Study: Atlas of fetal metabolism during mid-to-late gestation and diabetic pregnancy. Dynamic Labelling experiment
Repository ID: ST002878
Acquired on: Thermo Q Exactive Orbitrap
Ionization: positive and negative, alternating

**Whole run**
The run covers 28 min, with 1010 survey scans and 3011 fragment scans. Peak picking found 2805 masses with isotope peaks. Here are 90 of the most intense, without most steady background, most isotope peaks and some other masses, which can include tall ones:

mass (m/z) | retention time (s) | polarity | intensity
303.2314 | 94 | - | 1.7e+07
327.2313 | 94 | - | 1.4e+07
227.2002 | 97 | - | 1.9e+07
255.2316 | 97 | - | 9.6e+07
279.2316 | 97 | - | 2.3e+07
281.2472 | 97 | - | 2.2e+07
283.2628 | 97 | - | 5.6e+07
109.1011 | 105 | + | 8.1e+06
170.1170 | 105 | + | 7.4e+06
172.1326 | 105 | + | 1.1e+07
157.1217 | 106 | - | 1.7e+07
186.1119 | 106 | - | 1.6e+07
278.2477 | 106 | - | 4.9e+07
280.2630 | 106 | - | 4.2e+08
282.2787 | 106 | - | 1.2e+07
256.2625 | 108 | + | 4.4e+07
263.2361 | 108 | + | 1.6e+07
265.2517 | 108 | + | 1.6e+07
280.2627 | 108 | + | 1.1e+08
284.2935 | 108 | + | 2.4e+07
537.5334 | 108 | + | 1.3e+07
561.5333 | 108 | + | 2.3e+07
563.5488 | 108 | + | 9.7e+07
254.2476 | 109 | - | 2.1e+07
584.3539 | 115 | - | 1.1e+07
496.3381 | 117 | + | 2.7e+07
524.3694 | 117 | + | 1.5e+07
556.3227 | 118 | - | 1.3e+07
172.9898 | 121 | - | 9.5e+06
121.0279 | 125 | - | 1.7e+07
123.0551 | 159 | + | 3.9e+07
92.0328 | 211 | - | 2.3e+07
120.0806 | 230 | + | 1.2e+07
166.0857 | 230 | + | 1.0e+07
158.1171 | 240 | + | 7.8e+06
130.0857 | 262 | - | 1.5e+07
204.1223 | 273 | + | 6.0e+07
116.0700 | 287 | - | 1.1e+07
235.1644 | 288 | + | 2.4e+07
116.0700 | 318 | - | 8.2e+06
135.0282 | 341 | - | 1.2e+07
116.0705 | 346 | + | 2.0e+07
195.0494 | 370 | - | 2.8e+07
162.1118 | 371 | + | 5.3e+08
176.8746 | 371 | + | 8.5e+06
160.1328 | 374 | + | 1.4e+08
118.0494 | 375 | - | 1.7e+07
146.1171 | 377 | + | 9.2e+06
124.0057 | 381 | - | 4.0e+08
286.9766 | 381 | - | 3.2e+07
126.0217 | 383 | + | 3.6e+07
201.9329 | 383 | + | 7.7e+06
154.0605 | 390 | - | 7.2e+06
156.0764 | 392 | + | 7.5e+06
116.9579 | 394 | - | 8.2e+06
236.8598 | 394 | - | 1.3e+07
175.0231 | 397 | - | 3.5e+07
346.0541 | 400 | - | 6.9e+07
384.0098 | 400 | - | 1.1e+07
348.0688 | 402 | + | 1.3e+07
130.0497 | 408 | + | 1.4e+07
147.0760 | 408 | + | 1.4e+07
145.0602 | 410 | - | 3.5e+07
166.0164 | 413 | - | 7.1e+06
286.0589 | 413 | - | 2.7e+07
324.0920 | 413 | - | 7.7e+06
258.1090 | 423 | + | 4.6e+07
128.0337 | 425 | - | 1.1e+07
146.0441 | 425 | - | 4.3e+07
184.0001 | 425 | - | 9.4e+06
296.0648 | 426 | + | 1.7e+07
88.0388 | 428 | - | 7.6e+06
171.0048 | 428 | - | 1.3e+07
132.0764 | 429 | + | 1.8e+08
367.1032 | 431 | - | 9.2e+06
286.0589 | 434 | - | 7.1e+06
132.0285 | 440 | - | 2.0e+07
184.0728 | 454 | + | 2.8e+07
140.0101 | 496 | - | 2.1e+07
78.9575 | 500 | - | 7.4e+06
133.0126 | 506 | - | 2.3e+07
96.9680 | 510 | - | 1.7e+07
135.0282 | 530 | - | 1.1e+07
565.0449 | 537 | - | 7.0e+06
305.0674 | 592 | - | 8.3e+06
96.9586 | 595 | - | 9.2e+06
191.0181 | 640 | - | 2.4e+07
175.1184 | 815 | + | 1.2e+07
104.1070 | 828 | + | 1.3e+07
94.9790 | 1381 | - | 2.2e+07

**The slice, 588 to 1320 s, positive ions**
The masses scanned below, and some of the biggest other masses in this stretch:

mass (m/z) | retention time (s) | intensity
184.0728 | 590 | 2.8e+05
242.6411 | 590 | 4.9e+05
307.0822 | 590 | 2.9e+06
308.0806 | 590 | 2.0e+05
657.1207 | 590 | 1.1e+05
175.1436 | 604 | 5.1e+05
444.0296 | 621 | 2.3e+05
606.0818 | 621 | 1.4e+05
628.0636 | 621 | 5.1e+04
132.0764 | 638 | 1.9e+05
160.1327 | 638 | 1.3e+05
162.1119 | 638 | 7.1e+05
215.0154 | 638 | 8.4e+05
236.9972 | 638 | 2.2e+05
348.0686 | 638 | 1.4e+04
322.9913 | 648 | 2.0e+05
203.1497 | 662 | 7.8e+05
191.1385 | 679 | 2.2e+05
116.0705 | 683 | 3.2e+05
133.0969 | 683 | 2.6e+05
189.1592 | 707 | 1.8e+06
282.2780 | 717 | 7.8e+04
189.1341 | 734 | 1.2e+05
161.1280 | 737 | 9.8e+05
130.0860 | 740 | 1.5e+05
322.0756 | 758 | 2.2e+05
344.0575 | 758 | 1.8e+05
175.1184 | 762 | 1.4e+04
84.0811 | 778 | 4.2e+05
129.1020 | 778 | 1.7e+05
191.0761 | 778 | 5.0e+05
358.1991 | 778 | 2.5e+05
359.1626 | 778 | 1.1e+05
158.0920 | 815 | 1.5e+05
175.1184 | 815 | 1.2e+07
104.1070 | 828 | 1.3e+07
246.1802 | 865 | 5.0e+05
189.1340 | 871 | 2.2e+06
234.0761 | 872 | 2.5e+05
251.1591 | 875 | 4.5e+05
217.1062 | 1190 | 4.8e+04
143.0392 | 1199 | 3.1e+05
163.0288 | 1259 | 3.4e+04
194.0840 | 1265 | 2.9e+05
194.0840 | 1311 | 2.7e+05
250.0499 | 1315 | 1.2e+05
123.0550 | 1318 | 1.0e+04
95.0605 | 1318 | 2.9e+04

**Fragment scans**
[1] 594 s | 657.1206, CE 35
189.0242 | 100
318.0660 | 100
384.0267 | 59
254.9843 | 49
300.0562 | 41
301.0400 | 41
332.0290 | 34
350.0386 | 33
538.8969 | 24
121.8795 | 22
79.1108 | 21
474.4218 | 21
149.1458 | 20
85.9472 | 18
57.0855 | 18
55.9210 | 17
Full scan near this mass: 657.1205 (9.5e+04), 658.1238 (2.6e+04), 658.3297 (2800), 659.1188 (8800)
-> Not annotated.

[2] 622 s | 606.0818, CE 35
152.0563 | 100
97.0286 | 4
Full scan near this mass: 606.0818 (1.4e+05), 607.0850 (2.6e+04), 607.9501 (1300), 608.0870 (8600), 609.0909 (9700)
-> Likely Guanosine diphosphate mannose, Nc1nc2c(ncn2C2OC(COP(=O)(O)OP(=O)(O)OC3OC(CO)C(O)C(O)C3O)C(O)C2O)c(=O)[nH]1 or a close isomer (C16H25N5O16P2, [M+H]+). Likely class: Purine nucleotides.
Annotated peaks: 97.0286 = C5H5O2+
Possible structures for C16H25N5O16P2 [M+H]+ (probability): 44% Guanosine diphosphate mannose, Nc1nc2c(ncn2C2OC(COP(=O)(O)OP(=O)(O)OC3OC(CO)C(O)C(O)C3O)C(O)C2O)c(=O)[nH]1 | 12% Nc1nc2c(ncn2C2OC(COP(=O)(OC(CO)C(O)C(O)C(O)C=O)OP(=O)(O)O)C(O)C2O)c(=O)[nH]1 | 4% Nc1nc2c(ncn2C2OC(C(OP(=O)(O)OP(=O)(O)O)C3OC(CO)C(O)C(O)C3O)C(O)C2O)c(=O)[nH]1 | 3% Nc1nc2c(ncn2C2OC(COP(=O)(O)OP(=O)(O)OCC3OC(O)C(O)C(O)C3O)C(O)C2O)c(=O)[nH]1 | 37% other

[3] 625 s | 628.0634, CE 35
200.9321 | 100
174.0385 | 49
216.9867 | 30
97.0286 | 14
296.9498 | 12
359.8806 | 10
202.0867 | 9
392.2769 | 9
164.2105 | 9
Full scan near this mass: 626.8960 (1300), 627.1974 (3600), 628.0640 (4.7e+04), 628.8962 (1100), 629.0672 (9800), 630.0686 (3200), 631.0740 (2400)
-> Appears at about the same time as scan 2, and together they fit one molecule, C16H25N5O16P2, as [M+H]+ there and [M+Na]+ here. The ion is then C16H25N5NaO16P2+.
Annotated peaks: 97.0286 = C5H5O2+ | 174.0385 = C5H5N5NaO+

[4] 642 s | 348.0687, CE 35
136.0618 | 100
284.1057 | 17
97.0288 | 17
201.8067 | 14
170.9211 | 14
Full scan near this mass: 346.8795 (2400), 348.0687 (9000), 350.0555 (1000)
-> Likely formula C10H14N5O7P ([M+H]+, ion C10H15N5O7P+).
Annotated peaks: 97.0288 = C5H5O2+ | 136.0618 = C5H6N5+
Possible structures for C10H14N5O7P [M+H]+ (probability): 44% adenosine 5'-monophosphate, Nc1ncnc2c1ncn2C1OC(COP(=O)(O)O)C(O)C1O | 8% 3'-AMP, Nc1ncnc2c1ncn2C1OC(CO)C(OP(=O)(O)O)C1O | 7% 2'-Adenylic acid, Nc1ncnc2c1ncn2C1OC(CO)C(O)C1OP(=O)(O)O | 5% N=c1ncn(C2OC(COP(=O)(O)O)C(O)C2O)c2nc[nH]c12 | 3% 9-(5-O-phosphono-ribofuranosyl)-9H-purin-2-amine, Nc1ncc2ncn(C3OC(COP(=O)(O)O)C(O)C3O)c2n1 | 33% other

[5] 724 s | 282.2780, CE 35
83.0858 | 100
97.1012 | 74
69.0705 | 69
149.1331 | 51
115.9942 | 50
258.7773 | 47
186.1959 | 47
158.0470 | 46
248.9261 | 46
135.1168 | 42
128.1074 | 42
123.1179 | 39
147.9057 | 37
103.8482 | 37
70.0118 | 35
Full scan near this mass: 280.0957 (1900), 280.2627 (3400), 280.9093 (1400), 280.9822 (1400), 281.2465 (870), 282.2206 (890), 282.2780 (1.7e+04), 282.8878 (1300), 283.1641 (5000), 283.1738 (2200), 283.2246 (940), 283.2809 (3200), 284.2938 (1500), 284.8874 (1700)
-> Composition C18H36NO+; not identified further.

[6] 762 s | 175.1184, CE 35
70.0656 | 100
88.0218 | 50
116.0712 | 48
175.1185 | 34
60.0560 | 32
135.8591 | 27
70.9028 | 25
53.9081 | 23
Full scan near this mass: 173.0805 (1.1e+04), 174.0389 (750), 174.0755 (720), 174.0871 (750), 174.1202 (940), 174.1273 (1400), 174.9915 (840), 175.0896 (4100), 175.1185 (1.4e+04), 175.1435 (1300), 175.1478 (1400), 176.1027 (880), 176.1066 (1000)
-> [M+H]+ of C6H14N4O2; best candidate, uncertain: Arginine, NC(N)=NCCCC(N)C(=O)O.
Annotated peaks: 70.0656 = C4H8N+ | 116.0712 = C5H10NO2+ (CH5N3 lost) | 175.1185 = C6H15N4O2+ precursor
Possible structures for C6H14N4O2 [M+H]+ (probability): 64% Arginine, NC(N)=NCCCC(N)C(=O)O | 36% other

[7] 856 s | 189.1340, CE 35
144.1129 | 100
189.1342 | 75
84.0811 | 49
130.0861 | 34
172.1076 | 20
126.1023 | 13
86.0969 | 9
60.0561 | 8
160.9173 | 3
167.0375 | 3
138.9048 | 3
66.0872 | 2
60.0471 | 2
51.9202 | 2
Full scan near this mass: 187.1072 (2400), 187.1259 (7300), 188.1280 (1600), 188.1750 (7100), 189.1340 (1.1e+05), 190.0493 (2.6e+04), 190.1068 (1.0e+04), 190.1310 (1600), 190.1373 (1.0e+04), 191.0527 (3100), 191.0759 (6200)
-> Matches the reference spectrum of Homoarginine. Formula C7H16N4O2, ion [M+H]+, structure N=C(N)NCCCCC(N)C(=O)O.
Annotated peaks: 84.0811 = C5H10N+ | 86.0969 = C5H12N+ | 126.1023 = C6H12N3+ (CH5NO2 lost) | 130.0861 = C6H12NO2+ (CH5N3 lost) | 144.1129 = C6H14N3O+ (CH3NO lost) | 172.1076 = C7H14N3O2+ (NH3 lost) | 189.1342 = C7H17N4O2+ precursor

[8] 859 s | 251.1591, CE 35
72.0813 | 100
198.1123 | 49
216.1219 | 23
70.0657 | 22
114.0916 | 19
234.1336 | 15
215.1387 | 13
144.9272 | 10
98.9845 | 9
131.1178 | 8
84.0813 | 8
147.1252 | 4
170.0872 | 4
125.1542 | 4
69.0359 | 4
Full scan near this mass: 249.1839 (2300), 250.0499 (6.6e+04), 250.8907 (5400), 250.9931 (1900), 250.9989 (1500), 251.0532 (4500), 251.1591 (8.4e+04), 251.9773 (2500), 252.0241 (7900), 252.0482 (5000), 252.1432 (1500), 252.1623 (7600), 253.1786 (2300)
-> Likely formula C10H22N2O5 ([M+H]+, ion C10H23N2O5+). Likely class: Organooxygen compounds.
Annotated peaks: 70.0657 = C4H8N+ | 72.0813 = C4H10N+ | 84.0813 = C5H10N+ | 114.0916 = C6H12NO+ | 131.1178 = C6H15N2O+ | 198.1123 = C10H16NO3+ (2 H2O + NH3 lost) | 215.1387 = C10H19N2O3+ (2 H2O lost) | 216.1219 = C10H18NO4+ (H2O + NH3 lost) | 234.1336 = C10H20NO5+ (NH3 lost)
Possible structures for C10H22N2O5 [M+H]+ (probability): 5% NCCCCNCC(=O)C(O)C(O)C(O)CO (in silico) | 4% NCCCCNC1C(O)OC(CO)C(O)C1O (in silico) | 4% NCCCCNCC1(O)OC(CO)C(O)C1O (in silico) | 3% NCCCCNC(C=O)C(O)C(O)C(O)CO (in silico) | 84% other

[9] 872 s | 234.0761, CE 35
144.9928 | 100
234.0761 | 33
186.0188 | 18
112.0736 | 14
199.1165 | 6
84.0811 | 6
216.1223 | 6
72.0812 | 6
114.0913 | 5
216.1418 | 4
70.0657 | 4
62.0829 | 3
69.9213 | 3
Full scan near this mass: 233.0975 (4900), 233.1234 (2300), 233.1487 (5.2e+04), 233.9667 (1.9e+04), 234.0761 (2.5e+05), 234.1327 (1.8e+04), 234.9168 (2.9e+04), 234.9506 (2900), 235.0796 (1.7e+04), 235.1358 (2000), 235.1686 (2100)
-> Likely formula C7H17NO4S ([M+Na]+, ion C7H17NNaO4S+).
Annotated peaks: 72.0812 = C4H10N+ | 84.0811 = C5H10N+ | 112.0736 = C4H11NNaO+ | 114.0913 = C6H12NO+ | 144.9928 = C3H6NaO3S+ (C4H11NO lost) | 234.0761 = C7H17NNaO4S+ precursor
Possible structures for C7H17NO4S [M+Na]+ (probability): 33% C[N+](C)(CCO)CCCS(=O)(=O)[O-] | 5% 3-[2-hydroxypropyl(methyl)amino]propane-1-sulfonic acid, CC(O)CN(C)CCCS(=O)(=O)O | 3% CC[N+]([O-])(CC)CCCS(=O)(=O)O (in silico) | 59% other

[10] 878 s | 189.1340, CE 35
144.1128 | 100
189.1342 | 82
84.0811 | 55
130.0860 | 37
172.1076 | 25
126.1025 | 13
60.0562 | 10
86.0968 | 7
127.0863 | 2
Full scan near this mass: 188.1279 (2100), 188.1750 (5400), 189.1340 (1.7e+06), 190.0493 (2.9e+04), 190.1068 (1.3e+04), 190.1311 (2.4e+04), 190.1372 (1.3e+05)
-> Neutral formula C7H16N4O2 ([M+H]+); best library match Homoarginine, SMILES N(CCCCC(N)C(=O)O)C(=N)N. No standard was run, so an isomer is possible.
Annotated peaks: 84.0811 = C5H10N+ | 86.0968 = C5H12N+ | 126.1025 = C6H12N3+ (CH5NO2 lost) | 127.0863 = C6H11N2O+ (CH6N2O lost) | 130.0860 = C6H12NO2+ (CH5N3 lost) | 144.1128 = C6H14N3O+ (CH3NO lost) | 172.1076 = C7H14N3O2+ (NH3 lost) | 189.1342 = C7H17N4O2+ precursor

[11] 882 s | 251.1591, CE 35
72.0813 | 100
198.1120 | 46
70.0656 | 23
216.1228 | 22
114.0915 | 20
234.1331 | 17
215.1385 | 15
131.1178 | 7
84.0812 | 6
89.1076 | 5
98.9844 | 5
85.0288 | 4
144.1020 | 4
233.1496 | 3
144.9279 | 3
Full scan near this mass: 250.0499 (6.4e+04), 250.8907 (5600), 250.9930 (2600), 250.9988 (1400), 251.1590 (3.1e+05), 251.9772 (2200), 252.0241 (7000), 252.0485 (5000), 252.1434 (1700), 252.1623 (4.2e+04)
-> Likely formula C10H22N2O5 ([M+H]+, ion C10H23N2O5+).
Annotated peaks: 70.0656 = C4H8N+ | 72.0813 = C4H10N+ | 84.0812 = C5H10N+ | 85.0288 = C4H5O2+ | 89.1076 = C4H13N2+ | 114.0915 = C6H12NO+ | 131.1178 = C6H15N2O+ | 144.1020 = C7H14NO2+ | 198.1120 = C10H16NO3+ (2 H2O + NH3 lost) | 215.1385 = C10H19N2O3+ (2 H2O lost) | 216.1228 = C10H18NO4+ (H2O + NH3 lost) | 234.1331 = C10H20NO5+ (NH3 lost)
Possible structures for C10H22N2O5 [M+H]+ (probability): 5% NCCCCNCC(=O)C(O)C(O)C(O)CO (in silico) | 4% NCCCCNC1C(O)OC(CO)C(O)C1O (in silico) | 4% NCCCCNCC1(O)OC(CO)C(O)C1O (in silico) | 3% NCCCCNC(C=O)C(O)C(O)C(O)CO (in silico) | 84% other

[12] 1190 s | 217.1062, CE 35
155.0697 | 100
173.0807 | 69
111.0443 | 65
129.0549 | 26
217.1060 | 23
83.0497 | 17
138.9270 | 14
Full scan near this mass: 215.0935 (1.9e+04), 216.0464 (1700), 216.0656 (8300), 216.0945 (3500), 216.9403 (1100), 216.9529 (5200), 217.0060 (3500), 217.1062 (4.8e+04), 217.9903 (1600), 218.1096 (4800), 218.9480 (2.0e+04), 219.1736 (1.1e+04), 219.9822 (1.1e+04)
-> Likely formula C10H16O5 ([M+H]+, ion C10H17O5+).
Annotated peaks: 83.0497 = C5H7O+ | 111.0443 = C6H7O2+ | 129.0549 = C6H9O3+ (C4H8O2 lost) | 155.0697 = C8H11O3+ (C2H6O2 lost) | 173.0807 = C8H13O4+ (C2H4O lost) | 217.1060 = C10H17O5+ precursor

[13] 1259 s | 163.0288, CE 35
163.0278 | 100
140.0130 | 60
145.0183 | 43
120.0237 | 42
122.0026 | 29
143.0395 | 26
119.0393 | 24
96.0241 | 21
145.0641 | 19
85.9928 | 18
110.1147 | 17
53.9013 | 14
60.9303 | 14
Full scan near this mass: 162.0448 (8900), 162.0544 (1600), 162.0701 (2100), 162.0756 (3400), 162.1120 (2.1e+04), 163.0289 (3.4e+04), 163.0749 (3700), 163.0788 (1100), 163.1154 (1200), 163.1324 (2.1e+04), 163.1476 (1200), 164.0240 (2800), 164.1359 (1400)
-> Losses from the precursor: H2O to 145.0183, HNCO to 120.0237, CO2 to 119.0393.

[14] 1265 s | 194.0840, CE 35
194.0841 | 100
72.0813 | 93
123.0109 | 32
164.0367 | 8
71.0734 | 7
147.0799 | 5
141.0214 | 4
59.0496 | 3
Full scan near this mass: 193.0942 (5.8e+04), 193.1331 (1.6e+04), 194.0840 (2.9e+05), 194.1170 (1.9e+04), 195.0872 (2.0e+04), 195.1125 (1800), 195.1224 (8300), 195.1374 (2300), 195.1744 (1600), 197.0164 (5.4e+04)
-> Best ion formula, uncertain: C7H16NO3S+.
Annotated peaks: 72.0813 = C4H10N+ | 123.0109 = C3H7O3S+ (C4H9N lost) | 164.0367 = C5H10NO3S+ (C2H6 lost) | 194.0841 = C7H16NO3S+ precursor

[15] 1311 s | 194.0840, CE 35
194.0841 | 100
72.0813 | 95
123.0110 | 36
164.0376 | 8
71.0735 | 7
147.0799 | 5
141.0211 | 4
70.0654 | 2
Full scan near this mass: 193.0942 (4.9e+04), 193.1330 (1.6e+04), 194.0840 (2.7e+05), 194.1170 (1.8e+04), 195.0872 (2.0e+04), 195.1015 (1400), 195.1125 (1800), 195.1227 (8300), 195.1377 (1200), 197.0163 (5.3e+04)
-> Best ion formula, uncertain: C7H16NO3S+.
Annotated peaks: 72.0813 = C4H10N+ | 123.0110 = C3H7O3S+ (C4H9N lost) | 164.0376 = C5H10NO3S+ (C2H6 lost) | 194.0841 = C7H16NO3S+ precursor

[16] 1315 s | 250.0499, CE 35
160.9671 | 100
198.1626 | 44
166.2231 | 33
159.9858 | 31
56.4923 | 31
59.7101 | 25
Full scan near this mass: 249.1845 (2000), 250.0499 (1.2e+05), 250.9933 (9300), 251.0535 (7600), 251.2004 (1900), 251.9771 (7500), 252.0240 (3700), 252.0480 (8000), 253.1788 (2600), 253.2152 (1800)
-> Composition C7H17KNO4S+; not identified further. Another ion of the same compound would help confirm this. Much of the strong signal is not assigned to this ion.

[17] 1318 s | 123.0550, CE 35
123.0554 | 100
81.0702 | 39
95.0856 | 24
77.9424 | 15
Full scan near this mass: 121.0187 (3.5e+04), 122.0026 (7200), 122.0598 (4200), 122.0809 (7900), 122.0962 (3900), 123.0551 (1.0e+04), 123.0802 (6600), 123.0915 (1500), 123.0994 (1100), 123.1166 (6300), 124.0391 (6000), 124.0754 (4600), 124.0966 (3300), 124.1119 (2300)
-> Composition C6H7N2O+; not identified further. A better scan would help confirm this. The spectrum may be mixed.

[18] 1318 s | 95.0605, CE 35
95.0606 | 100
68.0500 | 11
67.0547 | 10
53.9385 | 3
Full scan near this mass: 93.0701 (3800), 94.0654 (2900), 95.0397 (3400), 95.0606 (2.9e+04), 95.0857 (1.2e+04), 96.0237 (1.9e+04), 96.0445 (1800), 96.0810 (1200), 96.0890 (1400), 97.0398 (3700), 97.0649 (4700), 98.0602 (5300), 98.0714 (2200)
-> Best ion formula, uncertain: C5H7N2+.

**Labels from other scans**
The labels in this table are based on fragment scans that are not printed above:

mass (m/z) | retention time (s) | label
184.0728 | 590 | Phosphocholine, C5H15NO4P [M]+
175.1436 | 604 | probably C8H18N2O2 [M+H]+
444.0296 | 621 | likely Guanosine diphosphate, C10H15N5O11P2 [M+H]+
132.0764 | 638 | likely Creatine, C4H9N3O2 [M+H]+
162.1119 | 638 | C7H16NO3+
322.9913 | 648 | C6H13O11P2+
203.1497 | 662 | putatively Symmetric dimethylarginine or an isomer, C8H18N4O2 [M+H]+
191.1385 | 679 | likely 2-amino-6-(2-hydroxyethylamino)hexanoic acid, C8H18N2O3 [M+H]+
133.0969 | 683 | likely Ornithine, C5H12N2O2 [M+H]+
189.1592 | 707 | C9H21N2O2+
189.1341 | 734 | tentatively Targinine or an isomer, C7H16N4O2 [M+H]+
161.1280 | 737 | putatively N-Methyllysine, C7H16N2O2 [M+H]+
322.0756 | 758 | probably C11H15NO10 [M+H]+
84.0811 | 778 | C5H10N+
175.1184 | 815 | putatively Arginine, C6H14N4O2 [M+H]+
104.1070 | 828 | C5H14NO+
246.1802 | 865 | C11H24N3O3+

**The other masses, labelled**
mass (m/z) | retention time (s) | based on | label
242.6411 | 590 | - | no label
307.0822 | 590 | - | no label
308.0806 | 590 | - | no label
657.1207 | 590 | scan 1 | no label
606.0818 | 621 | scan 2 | likely Guanosine diphosphate mannose or an isomer, C16H25N5O16P2 [M+H]+
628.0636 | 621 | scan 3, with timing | probably [M+Na]+ of the molecule that gives 606.0818 (likely Guanosine diphosphate mannose or an isomer)
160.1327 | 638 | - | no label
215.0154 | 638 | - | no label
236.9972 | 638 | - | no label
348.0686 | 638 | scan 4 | probably C10H14N5O7P [M+H]+
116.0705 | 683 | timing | probably [M+H-NH3]+ of the molecule that gives 133.0969 (likely Ornithine)
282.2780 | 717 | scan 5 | probably C18H36NO+
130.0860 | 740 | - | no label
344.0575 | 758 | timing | probably [M+Na]+ of the molecule that gives 322.0756 (C11H15NO10)
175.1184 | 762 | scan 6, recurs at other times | tentatively Arginine, C6H14N4O2 [M+H]+ (perhaps background, or a peak's tail)
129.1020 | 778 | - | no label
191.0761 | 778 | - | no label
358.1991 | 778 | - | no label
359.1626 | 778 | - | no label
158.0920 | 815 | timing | probably [M+H-NH3]+ of the molecule that gives 175.1184 (putatively Arginine)
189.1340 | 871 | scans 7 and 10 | putatively Homoarginine, C7H16N4O2 [M+H]+
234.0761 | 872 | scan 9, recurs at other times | probably C7H17NO4S [M+Na]+ (perhaps background, or a peak's tail)
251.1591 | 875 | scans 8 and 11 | probably C10H22N2O5 [M+H]+
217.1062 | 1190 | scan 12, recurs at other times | probably C10H16O5 [M+H]+ (perhaps background, or a peak's tail)
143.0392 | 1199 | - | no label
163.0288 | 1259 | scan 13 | no label
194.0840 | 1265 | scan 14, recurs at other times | tentatively C7H16NO3S+ (perhaps background, or a peak's tail)
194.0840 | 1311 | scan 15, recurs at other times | tentatively C7H16NO3S+ (perhaps background, or a peak's tail)
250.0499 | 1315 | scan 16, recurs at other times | probably C7H17KNO4S+ (the spectrum may be mixed) (perhaps background, or a peak's tail)
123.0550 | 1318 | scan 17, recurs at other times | probably C6H7N2O+ (the spectrum may be mixed) (perhaps background, or a peak's tail)
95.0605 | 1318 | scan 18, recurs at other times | tentatively C5H7N2+ (perhaps background, or a peak's tail)

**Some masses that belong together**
- At 621 s, 2 masses probably come from one molecule, likely Guanosine diphosphate mannose or an isomer (C16H25N5O16P2): 606.0818 [M+H]+ and 628.0636 [M+Na]+.
- At 683 s, 2 masses probably come from one molecule, likely Ornithine (C5H12N2O2): 133.0969 [M+H]+ and 116.0705 [M+H-NH3]+.
- At 758 s, 2 masses probably come from one molecule, C11H15NO10: 322.0756 [M+H]+ and 344.0575 [M+Na]+.
- At 815 s, 2 masses probably come from one molecule, putatively Arginine (C6H14N4O2): 175.1184 [M+H]+ and 158.0920 [M+H-NH3]+.